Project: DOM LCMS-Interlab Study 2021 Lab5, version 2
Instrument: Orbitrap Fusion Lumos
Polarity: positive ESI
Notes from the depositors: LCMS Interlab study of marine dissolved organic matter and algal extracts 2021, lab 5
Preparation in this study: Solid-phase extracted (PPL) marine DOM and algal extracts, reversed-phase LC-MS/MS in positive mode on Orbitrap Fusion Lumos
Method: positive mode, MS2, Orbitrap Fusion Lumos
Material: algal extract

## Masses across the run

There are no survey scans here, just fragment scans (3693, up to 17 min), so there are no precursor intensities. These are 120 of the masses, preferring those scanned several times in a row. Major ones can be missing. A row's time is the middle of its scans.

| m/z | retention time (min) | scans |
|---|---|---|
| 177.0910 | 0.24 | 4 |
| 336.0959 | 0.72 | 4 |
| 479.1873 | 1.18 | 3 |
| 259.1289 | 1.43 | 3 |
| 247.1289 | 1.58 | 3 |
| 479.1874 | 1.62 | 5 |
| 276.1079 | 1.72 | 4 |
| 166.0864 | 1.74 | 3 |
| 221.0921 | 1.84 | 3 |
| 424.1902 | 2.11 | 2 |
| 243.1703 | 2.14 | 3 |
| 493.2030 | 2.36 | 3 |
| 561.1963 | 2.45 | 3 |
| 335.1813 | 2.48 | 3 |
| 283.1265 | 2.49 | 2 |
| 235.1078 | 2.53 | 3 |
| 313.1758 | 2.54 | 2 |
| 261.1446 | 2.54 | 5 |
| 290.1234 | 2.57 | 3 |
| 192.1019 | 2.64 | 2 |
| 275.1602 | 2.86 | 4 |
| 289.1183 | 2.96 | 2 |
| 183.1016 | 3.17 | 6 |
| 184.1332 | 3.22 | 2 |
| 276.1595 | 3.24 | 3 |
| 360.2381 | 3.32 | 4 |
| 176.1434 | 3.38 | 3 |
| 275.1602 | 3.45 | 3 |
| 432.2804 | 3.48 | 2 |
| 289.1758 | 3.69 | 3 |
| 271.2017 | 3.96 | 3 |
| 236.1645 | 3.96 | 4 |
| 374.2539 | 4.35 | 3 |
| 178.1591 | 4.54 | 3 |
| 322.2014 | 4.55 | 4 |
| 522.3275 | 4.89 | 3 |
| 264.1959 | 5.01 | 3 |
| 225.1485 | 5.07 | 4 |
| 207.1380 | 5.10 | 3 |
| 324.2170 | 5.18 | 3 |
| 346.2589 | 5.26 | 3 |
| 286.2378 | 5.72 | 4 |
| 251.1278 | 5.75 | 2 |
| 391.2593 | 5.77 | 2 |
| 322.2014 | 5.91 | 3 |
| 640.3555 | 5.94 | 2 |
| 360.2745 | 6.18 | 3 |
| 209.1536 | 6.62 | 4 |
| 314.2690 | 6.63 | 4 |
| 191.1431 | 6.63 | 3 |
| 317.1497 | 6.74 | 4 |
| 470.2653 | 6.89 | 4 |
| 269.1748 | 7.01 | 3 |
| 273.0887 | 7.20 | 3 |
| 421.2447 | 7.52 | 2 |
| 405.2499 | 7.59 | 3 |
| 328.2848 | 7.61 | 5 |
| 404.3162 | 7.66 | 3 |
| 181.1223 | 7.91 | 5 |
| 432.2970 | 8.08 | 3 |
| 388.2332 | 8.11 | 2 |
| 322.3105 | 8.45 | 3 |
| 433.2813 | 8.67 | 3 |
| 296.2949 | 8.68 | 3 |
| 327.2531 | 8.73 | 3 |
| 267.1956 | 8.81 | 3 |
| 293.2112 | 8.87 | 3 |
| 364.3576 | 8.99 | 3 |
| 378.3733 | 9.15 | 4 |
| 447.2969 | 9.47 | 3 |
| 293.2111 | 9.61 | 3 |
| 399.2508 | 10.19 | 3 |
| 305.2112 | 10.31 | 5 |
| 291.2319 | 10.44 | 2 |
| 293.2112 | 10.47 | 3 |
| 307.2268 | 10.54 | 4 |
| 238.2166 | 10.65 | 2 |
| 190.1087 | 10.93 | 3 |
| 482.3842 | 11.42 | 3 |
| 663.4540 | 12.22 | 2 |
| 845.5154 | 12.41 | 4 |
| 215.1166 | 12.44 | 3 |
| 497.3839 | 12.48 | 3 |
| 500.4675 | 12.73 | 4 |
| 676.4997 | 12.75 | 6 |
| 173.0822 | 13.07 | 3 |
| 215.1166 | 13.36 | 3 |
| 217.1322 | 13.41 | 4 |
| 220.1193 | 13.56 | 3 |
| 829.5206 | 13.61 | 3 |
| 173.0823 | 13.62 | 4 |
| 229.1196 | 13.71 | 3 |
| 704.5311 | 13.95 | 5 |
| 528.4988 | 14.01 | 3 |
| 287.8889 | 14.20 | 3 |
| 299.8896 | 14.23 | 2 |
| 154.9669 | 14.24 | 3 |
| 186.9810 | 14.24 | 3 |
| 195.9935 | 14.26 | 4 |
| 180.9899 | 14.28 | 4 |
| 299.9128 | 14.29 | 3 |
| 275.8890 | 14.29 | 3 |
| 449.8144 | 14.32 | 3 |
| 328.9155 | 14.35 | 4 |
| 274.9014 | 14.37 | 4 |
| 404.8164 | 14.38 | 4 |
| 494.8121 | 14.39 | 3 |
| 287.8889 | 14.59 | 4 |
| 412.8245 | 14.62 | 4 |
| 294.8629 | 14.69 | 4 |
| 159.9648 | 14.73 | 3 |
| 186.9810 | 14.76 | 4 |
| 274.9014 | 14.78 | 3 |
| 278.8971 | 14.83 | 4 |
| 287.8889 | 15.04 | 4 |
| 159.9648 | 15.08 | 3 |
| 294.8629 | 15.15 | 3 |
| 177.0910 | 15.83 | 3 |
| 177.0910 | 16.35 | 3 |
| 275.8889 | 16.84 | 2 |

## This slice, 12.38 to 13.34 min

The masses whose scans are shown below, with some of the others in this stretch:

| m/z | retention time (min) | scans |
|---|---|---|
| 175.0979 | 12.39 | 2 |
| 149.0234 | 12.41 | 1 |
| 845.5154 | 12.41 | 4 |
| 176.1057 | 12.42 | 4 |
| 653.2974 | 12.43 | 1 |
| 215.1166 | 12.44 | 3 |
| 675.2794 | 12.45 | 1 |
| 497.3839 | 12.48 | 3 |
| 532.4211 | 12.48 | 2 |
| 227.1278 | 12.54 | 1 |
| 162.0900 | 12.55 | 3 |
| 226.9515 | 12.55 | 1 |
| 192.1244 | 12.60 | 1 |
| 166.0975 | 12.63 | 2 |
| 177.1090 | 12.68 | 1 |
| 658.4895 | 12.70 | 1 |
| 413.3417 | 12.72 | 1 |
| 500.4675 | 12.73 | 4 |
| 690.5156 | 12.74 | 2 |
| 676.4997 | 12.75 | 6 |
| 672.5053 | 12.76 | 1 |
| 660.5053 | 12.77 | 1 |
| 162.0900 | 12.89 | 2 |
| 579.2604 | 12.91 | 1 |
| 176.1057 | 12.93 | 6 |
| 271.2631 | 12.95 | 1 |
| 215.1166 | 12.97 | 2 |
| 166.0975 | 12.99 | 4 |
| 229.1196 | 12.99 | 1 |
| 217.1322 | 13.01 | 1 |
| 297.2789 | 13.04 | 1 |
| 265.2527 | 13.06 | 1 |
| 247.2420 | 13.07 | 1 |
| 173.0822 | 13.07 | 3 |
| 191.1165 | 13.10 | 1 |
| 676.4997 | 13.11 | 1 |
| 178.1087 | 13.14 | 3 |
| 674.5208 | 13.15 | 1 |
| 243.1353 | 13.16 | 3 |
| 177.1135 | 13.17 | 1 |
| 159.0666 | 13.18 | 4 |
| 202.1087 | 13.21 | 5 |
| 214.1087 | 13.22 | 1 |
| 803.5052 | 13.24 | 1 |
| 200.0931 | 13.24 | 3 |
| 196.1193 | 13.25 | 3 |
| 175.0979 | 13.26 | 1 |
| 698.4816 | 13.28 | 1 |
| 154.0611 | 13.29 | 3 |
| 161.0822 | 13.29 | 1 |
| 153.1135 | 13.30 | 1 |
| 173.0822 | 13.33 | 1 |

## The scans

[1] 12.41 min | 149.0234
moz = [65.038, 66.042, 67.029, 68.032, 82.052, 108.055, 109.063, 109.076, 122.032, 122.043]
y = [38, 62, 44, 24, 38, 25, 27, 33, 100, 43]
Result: Tentative composition C8H5O3+. Possibly formed in the source. Much of the strong signal is not assigned to this ion.

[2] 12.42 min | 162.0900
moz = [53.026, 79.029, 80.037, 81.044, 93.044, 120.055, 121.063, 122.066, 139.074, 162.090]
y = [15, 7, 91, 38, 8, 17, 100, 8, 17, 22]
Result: Fragments with one fitting formula: 120.055 C6H6N3+, 93.044 C5H5N2+.

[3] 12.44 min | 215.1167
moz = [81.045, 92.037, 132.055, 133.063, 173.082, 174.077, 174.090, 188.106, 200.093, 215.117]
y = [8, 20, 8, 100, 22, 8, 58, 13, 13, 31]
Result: Mass differences fit HCN to 188.106. Fragments with one fitting formula: 174.077 C8H8N5+, 173.082 C9H9N4+, 81.045 C4H5N2+.

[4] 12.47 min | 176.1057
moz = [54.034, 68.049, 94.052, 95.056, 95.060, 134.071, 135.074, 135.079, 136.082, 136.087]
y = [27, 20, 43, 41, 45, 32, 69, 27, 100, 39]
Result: Fragments with one fitting formula: 136.087 C7H10N3+, 134.071 C7H8N3+, 68.049 C4H6N+, 54.034 C3H4N+.

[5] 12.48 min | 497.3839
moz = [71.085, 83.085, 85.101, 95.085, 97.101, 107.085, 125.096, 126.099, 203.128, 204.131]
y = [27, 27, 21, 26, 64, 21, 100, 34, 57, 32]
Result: Tentative composition C29H53O6+.
Peaks:
- 71.085: C5H11+
- 83.085: C6H11+
- 85.101: C6H13+
- 95.085: C7H11+
- 97.101: C7H13+
- 107.085: C8H11+
- 125.096: C8H13O+
- 203.128: C10H19O4+

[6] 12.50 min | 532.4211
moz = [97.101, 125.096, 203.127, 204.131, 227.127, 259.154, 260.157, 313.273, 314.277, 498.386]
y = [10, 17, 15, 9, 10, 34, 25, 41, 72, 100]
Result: Ion formula C29H58NO7+; adduct and structure open. Much of the strong signal is not assigned to this ion.

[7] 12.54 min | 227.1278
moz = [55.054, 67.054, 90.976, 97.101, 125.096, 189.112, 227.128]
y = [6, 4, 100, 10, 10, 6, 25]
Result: Tentative composition C12H19O4+. The call may need more than this one scan. Much of the strong signal is not assigned to this ion.

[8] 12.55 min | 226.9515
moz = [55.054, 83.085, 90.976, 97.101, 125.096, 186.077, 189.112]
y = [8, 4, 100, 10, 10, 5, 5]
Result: No annotation.

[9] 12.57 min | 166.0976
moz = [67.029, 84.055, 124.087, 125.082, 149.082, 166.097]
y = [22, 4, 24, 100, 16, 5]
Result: Tentative composition C8H12N3O+. The call may need more than this one scan.

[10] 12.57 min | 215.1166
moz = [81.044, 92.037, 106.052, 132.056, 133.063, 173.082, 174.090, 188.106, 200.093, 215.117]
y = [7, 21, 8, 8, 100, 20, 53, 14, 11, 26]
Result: Mass differences fit HCN to 188.106. Fragments with one fitting formula: 173.082 C9H9N4+, 81.044 C4H5N2+.

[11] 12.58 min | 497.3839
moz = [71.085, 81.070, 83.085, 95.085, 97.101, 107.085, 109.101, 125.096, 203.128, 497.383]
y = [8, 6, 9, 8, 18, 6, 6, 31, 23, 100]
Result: Tentative composition C29H53O6+.
Peaks:
- 71.085: C5H11+
- 81.070: C6H9+
- 83.085: C6H11+
- 95.085: C7H11+
- 97.101: C7H13+
- 107.085: C8H11+
- 109.101: C8H13+
- 125.096: C8H13O+
- 203.128: C10H19O4+
- 497.383: C29H53O6+ (precursor)

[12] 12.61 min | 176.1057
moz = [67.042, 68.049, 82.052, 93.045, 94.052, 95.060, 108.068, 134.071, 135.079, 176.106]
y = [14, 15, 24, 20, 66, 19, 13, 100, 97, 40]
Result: Fragments with one fitting formula: 134.071 C7H8N3+, 68.049 C4H6N+.

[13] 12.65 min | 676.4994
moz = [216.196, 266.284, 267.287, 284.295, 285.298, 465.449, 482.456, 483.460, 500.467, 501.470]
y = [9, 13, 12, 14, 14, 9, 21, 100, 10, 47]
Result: Ion formula C36H70NO10+; adduct and structure open. A better scan would help confirm this.

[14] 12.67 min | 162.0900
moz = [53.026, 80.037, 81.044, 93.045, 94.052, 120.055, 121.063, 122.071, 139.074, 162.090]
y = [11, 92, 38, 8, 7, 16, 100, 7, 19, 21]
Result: Fragments with one fitting formula: 122.071 C6H8N3+, 120.055 C6H6N3+, 93.045 C5H5N2+.

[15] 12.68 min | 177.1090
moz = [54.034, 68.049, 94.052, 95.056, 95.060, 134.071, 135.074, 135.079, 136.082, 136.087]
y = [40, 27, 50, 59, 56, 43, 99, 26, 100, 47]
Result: Fragments with one fitting formula: 95.060 C5H7N2+, 68.049 C4H6N+.

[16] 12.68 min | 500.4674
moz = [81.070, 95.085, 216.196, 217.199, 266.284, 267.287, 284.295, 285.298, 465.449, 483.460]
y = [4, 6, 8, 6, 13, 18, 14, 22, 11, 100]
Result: Ion formula C30H62NO4+; adduct and structure open.

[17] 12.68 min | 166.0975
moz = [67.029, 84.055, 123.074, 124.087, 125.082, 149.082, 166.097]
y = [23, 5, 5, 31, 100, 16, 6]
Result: Tentative composition C8H12N3O+. The call may need more than this one scan. Much of the strong signal is not assigned to this ion.

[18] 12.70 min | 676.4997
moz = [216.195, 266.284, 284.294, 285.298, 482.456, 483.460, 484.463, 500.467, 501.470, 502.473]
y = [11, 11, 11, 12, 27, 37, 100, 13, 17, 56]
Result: C36H70NO10+; most likely C36H69NO10 as [M+H]+. No structure assigned. A better scan would help confirm this.
Peaks:
- 216.195: C12H26NO2+
- 266.284: C18H36N+
- 284.294: C18H38NO+
- 482.456: C30H60NO3+ (C6H10O7 lost)
- 484.463: C34H60O+•
- 500.467: C30H62NO4+ (C6H8O6 lost)
- 502.473: C34H62O2+•
Possible structures for C36H69NO10 [M+H]+ (probability):
- CCCCCCCCCCCCCCCC(O)C(COC1OC(C(=O)O)C(O)C(O)C1O)NC(=O)C(O)CCCCCCCCCC (in silico), p=0.17
- none of these, p=0.83

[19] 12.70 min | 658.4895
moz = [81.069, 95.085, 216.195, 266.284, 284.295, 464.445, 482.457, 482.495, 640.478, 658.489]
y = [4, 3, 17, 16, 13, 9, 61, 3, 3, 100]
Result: Appears at about the same time as scan 18, and together they fit one molecule, C36H69NO10, as [M+H]+ there and [M+H-H2O]+ here. So this ion is probably C36H68NO9+.
Peaks:
- 81.069: C6H9+
- 95.085: C7H11+
- 216.195: C12H26NO2+
- 266.284: C18H36N+
- 284.295: C18H38NO+
- 464.445: C30H58NO2+ (C6H10O7 lost)
- 482.457: C30H60NO3+ (C6H8O6 lost)
- 640.478: C36H66NO8+ (H2O lost)
- 658.489: C36H68NO9+ (precursor)

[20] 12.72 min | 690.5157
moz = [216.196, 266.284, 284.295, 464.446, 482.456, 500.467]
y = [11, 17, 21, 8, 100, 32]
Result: Probably HexCer 31:1;O4, C37H71NO10, as [M+H]+.
Peaks:
- 216.196: C12H26NO2+
- 266.284: C18H36N+
- 284.295: C18H38NO+
- 464.446: C30H58NO2+
- 482.456: C30H60NO3+
- 500.467: C30H62NO4+ (C7H10O6 lost)

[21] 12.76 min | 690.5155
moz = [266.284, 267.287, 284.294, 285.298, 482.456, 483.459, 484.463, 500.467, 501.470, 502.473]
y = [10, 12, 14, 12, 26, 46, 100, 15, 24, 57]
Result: Probably HexCer 31:1;O4, C37H71NO10, as [M+H]+. A better scan would help confirm this.
Peaks:
- 266.284: C18H36N+
- 284.294: C18H38NO+
- 482.456: C30H60NO3+
- 484.463: C34H60O+•
- 500.467: C30H62NO4+ (C7H10O6 lost)
- 502.473: C34H62O2+•

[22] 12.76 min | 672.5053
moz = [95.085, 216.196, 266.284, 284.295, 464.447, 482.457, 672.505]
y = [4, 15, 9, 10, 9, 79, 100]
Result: Tentative composition C37H70NO9+. This ion alone may not settle the call.
Peaks:
- 95.085: C7H11+
- 216.196: C12H26NO2+
- 266.284: C18H36N+
- 284.295: C18H38NO+
- 482.457: C30H60NO3+ (C7H10O6 lost)
- 672.505: C37H70NO9+ (precursor)

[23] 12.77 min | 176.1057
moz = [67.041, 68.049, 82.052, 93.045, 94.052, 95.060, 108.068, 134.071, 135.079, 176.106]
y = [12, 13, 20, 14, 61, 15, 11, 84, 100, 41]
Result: Fragments with one fitting formula: 134.071 C7H8N3+, 68.049 C4H6N+.

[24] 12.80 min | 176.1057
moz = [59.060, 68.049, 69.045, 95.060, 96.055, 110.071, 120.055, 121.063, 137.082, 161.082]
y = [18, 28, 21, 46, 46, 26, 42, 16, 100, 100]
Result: Fragments with one fitting formula: 161.082 C8H9N4+, 137.082 C6H9N4+, 120.055 C6H6N3+, 110.071 C5H8N3+, 68.049 C4H6N+. Commonly read as 110.071 (histidine immonium), though other structures fit.

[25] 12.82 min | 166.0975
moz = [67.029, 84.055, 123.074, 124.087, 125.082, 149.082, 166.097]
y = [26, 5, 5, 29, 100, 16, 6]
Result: Tentative composition C8H12N3O+. The call may need more than this one scan. Much of the strong signal is not assigned to this ion.

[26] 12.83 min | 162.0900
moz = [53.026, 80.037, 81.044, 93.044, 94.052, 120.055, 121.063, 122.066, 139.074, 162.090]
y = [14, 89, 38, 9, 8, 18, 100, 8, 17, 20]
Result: Fragments with one fitting formula: 120.055 C6H6N3+, 93.044 C5H5N2+.

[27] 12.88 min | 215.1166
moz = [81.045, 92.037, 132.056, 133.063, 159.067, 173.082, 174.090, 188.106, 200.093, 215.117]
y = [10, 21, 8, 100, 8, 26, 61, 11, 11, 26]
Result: Mass differences fit HCN to 188.106. Fragments with one fitting formula: 173.082 C9H9N4+, 159.067 C8H7N4+, 81.045 C4H5N2+.

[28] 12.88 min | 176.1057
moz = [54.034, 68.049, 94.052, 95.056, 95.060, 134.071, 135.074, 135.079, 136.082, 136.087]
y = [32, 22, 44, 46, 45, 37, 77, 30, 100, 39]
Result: Fragments with one fitting formula: 136.087 C7H10N3+, 134.071 C7H8N3+, 68.049 C4H6N+, 54.034 C3H4N+.

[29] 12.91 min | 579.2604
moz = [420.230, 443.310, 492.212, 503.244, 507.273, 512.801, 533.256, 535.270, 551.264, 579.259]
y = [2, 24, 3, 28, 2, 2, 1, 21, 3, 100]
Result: Mass differences fit CO to 551.264, CO2 to 535.270.

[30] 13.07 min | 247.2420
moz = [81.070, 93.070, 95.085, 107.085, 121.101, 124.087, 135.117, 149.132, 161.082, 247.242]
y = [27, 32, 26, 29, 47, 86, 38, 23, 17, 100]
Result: Ion formula C18H31+; adduct and structure open.
Peaks:
- 81.070: C6H9+ (C12H22 lost)
- 93.070: C7H9+ (C11H22 lost)
- 95.085: C7H11+ (C11H20 lost)
- 107.085: C8H11+ (C10H20 lost)
- 121.101: C9H13+ (C9H18 lost)
- 135.117: C10H15+ (C8H16 lost)
- 149.132: C11H17+ (C7H14 lost)
- 247.242: C18H31+ (precursor)
Possible structures (probability):
- octadeca-7,9,12-trien-6-ol, CCCCCC=CCC=CC=CC(O)CCCCC as [M+H-H2O]+, p=0.16
- octadeca-9,12,15-trien-8-ol, CCC=CCC=CCC=CC(O)CCCCCCC as [M+H-H2O]+, p=0.08
- octadeca-3,6,9,12-tetraene, CCC=CCC=CCC=CCC=CCCCCC as [M+H]+, p=0.06
- none of these, p=0.70

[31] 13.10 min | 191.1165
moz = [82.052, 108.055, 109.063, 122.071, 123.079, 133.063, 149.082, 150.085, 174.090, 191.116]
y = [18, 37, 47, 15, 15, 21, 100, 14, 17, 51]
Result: Mass differences fit NH3 to 174.090. Fragments with one fitting formula: 149.082 C7H9N4+, 122.071 C6H8N3+.

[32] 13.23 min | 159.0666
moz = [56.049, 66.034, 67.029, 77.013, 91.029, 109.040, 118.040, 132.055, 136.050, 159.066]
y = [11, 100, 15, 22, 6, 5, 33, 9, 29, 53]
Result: Ion formula C8H7N4+; adduct and structure open.
Peaks:
- 66.034: C4H4N+ (C4H3N3 lost)
- 67.029: C3H3N2+ (C5H4N2 lost)
- 77.013: C4HN2+ (C4H6N2 lost)
- 91.029: C5H3N2+ (C3H4N2 lost)
- 118.040: C6H4N3+ (C2H3N lost)
- 132.055: C7H6N3+ (HCN lost)
- 159.066: C8H7N4+ (precursor)

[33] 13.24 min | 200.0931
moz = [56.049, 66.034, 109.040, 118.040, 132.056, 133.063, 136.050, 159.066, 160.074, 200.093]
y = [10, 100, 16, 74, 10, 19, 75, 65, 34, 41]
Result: Ion formula C10H10N5+; adduct and structure open.
Peaks:
- 56.049: C3H6N+ (C7H4N4 lost)
- 66.034: C4H4N+ (C6H6N4 lost)
- 118.040: C6H4N3+ (C4H6N2 lost)
- 132.056: C7H6N3+ (C3H4N2 lost)
- 133.063: C7H7N3+•
- 159.066: C8H7N4+ (C2H3N lost)
- 160.074: C8H8N4+•
- 200.093: C10H10N5+ (precursor)

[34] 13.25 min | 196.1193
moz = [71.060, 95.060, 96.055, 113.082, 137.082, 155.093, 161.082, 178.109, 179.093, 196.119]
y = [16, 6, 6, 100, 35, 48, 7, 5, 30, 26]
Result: Ion formula C8H14N5O+; adduct and structure open.
Peaks:
- 71.060: C3H7N2+ (C5H7N3O lost)
- 95.060: C5H7N2+ (C3H7N3O lost)
- 96.055: C4H6N3+ (C4H8N2O lost)
- 113.082: C4H9N4+ (C4H5NO lost)
- 137.082: C6H9N4+ (C2H5NO lost)
- 155.093: C6H11N4O+ (C2H3N lost)
- 161.082: C8H9N4+ (H2O + NH3 lost)
- 178.109: C8H12N5+ (H2O lost)
- 179.093: C8H11N4O+ (NH3 lost)
- 196.119: C8H14N5O+ (precursor)

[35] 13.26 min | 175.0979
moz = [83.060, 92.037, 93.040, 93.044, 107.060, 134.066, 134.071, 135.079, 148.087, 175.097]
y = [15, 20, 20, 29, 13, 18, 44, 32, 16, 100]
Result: Ion formula C9H11N4+; adduct and structure open.
Peaks:
- 83.060: C4H7N2+ (C5H4N2 lost)
- 92.037: C5H4N2+•
- 93.044: C5H5N2+ (C4H6N2 lost)
- 107.060: C6H7N2+ (C3H4N2 lost)
- 134.071: C7H8N3+ (C2H3N lost)
- 135.079: C7H9N3+•
- 148.087: C8H10N3+ (HCN lost)
- 175.097: C9H11N4+ (precursor)

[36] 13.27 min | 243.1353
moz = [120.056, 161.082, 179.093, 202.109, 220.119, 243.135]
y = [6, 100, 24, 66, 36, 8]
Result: Ion formula C12H15N6+; adduct and structure open. This ion alone may not settle the call.
Peaks:
- 120.056: C6H6N3+ (C6H9N3 lost)
- 161.082: C8H9N4+ (C4H6N2 lost)
- 202.109: C10H12N5+ (C2H3N lost)
- 243.135: C12H15N6+ (precursor)

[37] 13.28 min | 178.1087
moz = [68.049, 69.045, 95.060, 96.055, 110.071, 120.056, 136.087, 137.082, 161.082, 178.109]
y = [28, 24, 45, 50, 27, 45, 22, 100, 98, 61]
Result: Ion formula C8H12N5+; adduct and structure open.
Peaks:
- 68.049: C4H6N+ (C4H6N4 lost)
- 69.045: C3H5N2+ (C5H7N3 lost)
- 95.060: C5H7N2+ (C3H5N3 lost)
- 96.055: C4H6N3+ (C4H6N2 lost)
- 110.071: C5H8N3+ (C3H4N2 lost)
- 120.056: C6H6N3+ (C2H6N2 lost)
- 136.087: C7H10N3+ (CH2N2 lost)
- 137.082: C6H9N4+ (C2H3N lost)
- 161.082: C8H9N4+ (NH3 lost)
- 178.109: C8H12N5+ (precursor)

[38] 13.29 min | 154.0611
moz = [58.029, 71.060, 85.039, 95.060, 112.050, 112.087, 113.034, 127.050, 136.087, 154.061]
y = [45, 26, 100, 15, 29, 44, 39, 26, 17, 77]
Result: Ion formula C6H8N3O2+; adduct and structure open.
Peaks:
- 58.029: C2H4NO+ (C4H4N2O lost)
- 71.060: C3H7N2+ (C3HNO2 lost)
- 85.039: C3H5N2O+ (C3H3NO lost)
- 95.060: C5H7N2+ (CHNO2 lost)
- 112.050: C4H6N3O+ (C2H2O lost)
- 113.034: C4H5N2O2+ (C2H3N lost)
- 127.050: C5H7N2O2+ (HCN lost)
- 154.061: C6H8N3O2+ (precursor)

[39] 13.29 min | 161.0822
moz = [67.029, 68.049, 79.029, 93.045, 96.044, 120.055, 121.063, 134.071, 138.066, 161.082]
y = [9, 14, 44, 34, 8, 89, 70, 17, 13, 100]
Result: Ion formula C8H9N4+; adduct and structure open.
Peaks:
- 67.029: C3H3N2+ (C5H6N2 lost)
- 68.049: C4H6N+ (C4H3N3 lost)
- 79.029: C4H3N2+ (C4H6N2 lost)
- 93.045: C5H5N2+ (C3H4N2 lost)
- 120.055: C6H6N3+ (C2H3N lost)
- 121.063: C6H7N3+•
- 134.071: C7H8N3+ (HCN lost)
- 161.082: C8H9N4+ (precursor)

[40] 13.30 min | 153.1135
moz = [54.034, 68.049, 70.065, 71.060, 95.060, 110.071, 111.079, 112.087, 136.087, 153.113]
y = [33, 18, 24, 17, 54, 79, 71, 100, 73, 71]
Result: Ion formula C7H13N4+; adduct and structure open.
Peaks:
- 54.034: C3H4N+ (C4H9N3 lost)
- 68.049: C4H6N+ (C3H7N3 lost)
- 70.065: C4H8N+ (C3H5N3 lost)
- 71.060: C3H7N2+ (C4H6N2 lost)
- 95.060: C5H7N2+ (C2H6N2 lost)
- 110.071: C5H8N3+ (C2H5N lost)
- 112.087: C5H10N3+ (C2H3N lost)
- 136.087: C7H10N3+ (NH3 lost)
- 153.113: C7H13N4+ (precursor)

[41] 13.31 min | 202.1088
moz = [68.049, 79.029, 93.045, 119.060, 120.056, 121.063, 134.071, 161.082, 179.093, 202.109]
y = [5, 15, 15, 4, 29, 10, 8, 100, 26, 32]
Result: Ion formula C10H12N5+; adduct and structure open.
Peaks:
- 68.049: C4H6N+ (C6H6N4 lost)
- 79.029: C4H3N2+ (C6H9N3 lost)
- 93.045: C5H5N2+ (C5H7N3 lost)
- 119.060: C7H7N2+ (C3H5N3 lost)
- 120.056: C6H6N3+ (C4H6N2 lost)
- 134.071: C7H8N3+ (C3H4N2 lost)
- 161.082: C8H9N4+ (C2H3N lost)
- 202.109: C10H12N5+ (precursor)

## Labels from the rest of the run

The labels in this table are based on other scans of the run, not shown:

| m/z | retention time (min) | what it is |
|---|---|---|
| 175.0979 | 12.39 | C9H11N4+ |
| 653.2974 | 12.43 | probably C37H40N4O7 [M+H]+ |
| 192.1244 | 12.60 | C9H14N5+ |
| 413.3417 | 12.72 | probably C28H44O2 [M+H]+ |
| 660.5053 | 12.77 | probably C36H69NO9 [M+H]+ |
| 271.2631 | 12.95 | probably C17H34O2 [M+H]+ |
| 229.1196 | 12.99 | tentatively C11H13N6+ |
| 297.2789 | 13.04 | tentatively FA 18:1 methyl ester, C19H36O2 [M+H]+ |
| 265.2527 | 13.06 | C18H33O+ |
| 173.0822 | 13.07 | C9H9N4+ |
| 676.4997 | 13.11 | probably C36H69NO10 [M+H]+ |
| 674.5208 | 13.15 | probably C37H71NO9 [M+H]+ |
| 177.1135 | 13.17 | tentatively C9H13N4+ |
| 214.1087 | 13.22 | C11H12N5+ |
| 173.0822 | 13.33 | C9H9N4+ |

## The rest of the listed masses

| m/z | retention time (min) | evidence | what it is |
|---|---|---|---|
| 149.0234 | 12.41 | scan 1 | tentatively C8H5O3+ (the spectrum may be mixed) |
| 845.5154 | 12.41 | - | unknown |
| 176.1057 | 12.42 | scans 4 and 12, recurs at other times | unknown (perhaps background, or a peak's tail) |
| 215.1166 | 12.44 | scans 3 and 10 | unknown |
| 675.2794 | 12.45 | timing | probably [M+Na]+ of the molecule that gives 653.2974 (C37H40N4O7) |
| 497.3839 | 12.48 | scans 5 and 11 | tentatively C29H53O6+ |
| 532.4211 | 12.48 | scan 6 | probably C29H58NO7+ (the spectrum may be mixed) |
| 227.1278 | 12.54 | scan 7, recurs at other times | tentatively C12H19O4+ (the spectrum may be mixed) (perhaps background, or a peak's tail) |
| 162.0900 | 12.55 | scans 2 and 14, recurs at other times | unknown (perhaps background, or a peak's tail) |
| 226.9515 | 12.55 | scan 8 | unknown |
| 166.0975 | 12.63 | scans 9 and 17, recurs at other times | tentatively C8H12N3O+ (perhaps background, or a peak's tail) |
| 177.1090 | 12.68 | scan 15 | unknown |
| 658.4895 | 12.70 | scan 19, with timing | probably [M+H-H2O]+ of the molecule that gives 676.4997 (C36H69NO10) |
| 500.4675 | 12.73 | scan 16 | probably C30H62NO4+ |
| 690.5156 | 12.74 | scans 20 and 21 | likely HexCer 31:1;O4, C37H71NO10 [M+H]+ |
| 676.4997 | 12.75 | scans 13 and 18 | probably C36H69NO10 [M+H]+ |
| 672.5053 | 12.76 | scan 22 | tentatively C37H70NO9+ |
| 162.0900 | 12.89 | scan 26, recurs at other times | unknown (perhaps background, or a peak's tail) |
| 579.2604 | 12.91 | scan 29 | unknown |
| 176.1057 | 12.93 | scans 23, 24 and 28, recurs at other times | unknown (perhaps background, or a peak's tail) |
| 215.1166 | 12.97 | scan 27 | unknown |
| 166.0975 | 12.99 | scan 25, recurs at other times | tentatively C8H12N3O+ (the spectrum may be mixed) (perhaps background, or a peak's tail) |
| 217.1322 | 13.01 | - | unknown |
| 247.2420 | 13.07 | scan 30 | C18H31+ |
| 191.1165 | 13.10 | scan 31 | unknown |
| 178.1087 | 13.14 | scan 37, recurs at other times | C8H12N5+ (perhaps background, or a peak's tail) |
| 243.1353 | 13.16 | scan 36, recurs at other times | probably C12H15N6+ (perhaps background, or a peak's tail) |
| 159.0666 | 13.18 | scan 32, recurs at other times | C8H7N4+ (perhaps background, or a peak's tail) |
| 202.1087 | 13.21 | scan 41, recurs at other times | C10H12N5+ (perhaps background, or a peak's tail) |
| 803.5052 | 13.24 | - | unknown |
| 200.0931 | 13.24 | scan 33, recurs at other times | C10H10N5+ (perhaps background, or a peak's tail) |
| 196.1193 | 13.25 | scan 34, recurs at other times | C8H14N5O+ (perhaps background, or a peak's tail) |
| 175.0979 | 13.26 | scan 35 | C9H11N4+ |
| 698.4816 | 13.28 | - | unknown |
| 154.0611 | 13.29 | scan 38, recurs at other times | C6H8N3O2+ (perhaps background, or a peak's tail) |
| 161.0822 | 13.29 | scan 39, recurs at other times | C8H9N4+ (perhaps background, or a peak's tail) |
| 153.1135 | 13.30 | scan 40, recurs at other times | C7H13N4+ (perhaps background, or a peak's tail) |

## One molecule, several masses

- At 12.43 min, 2 masses probably come from one molecule, C37H40N4O7: 653.2974 [M+H]+ and 675.2794 [M+Na]+.
- At 12.75 min, 2 masses probably come from one molecule, C36H69NO10: 676.4997 [M+H]+ and 658.4895 [M+H-H2O]+.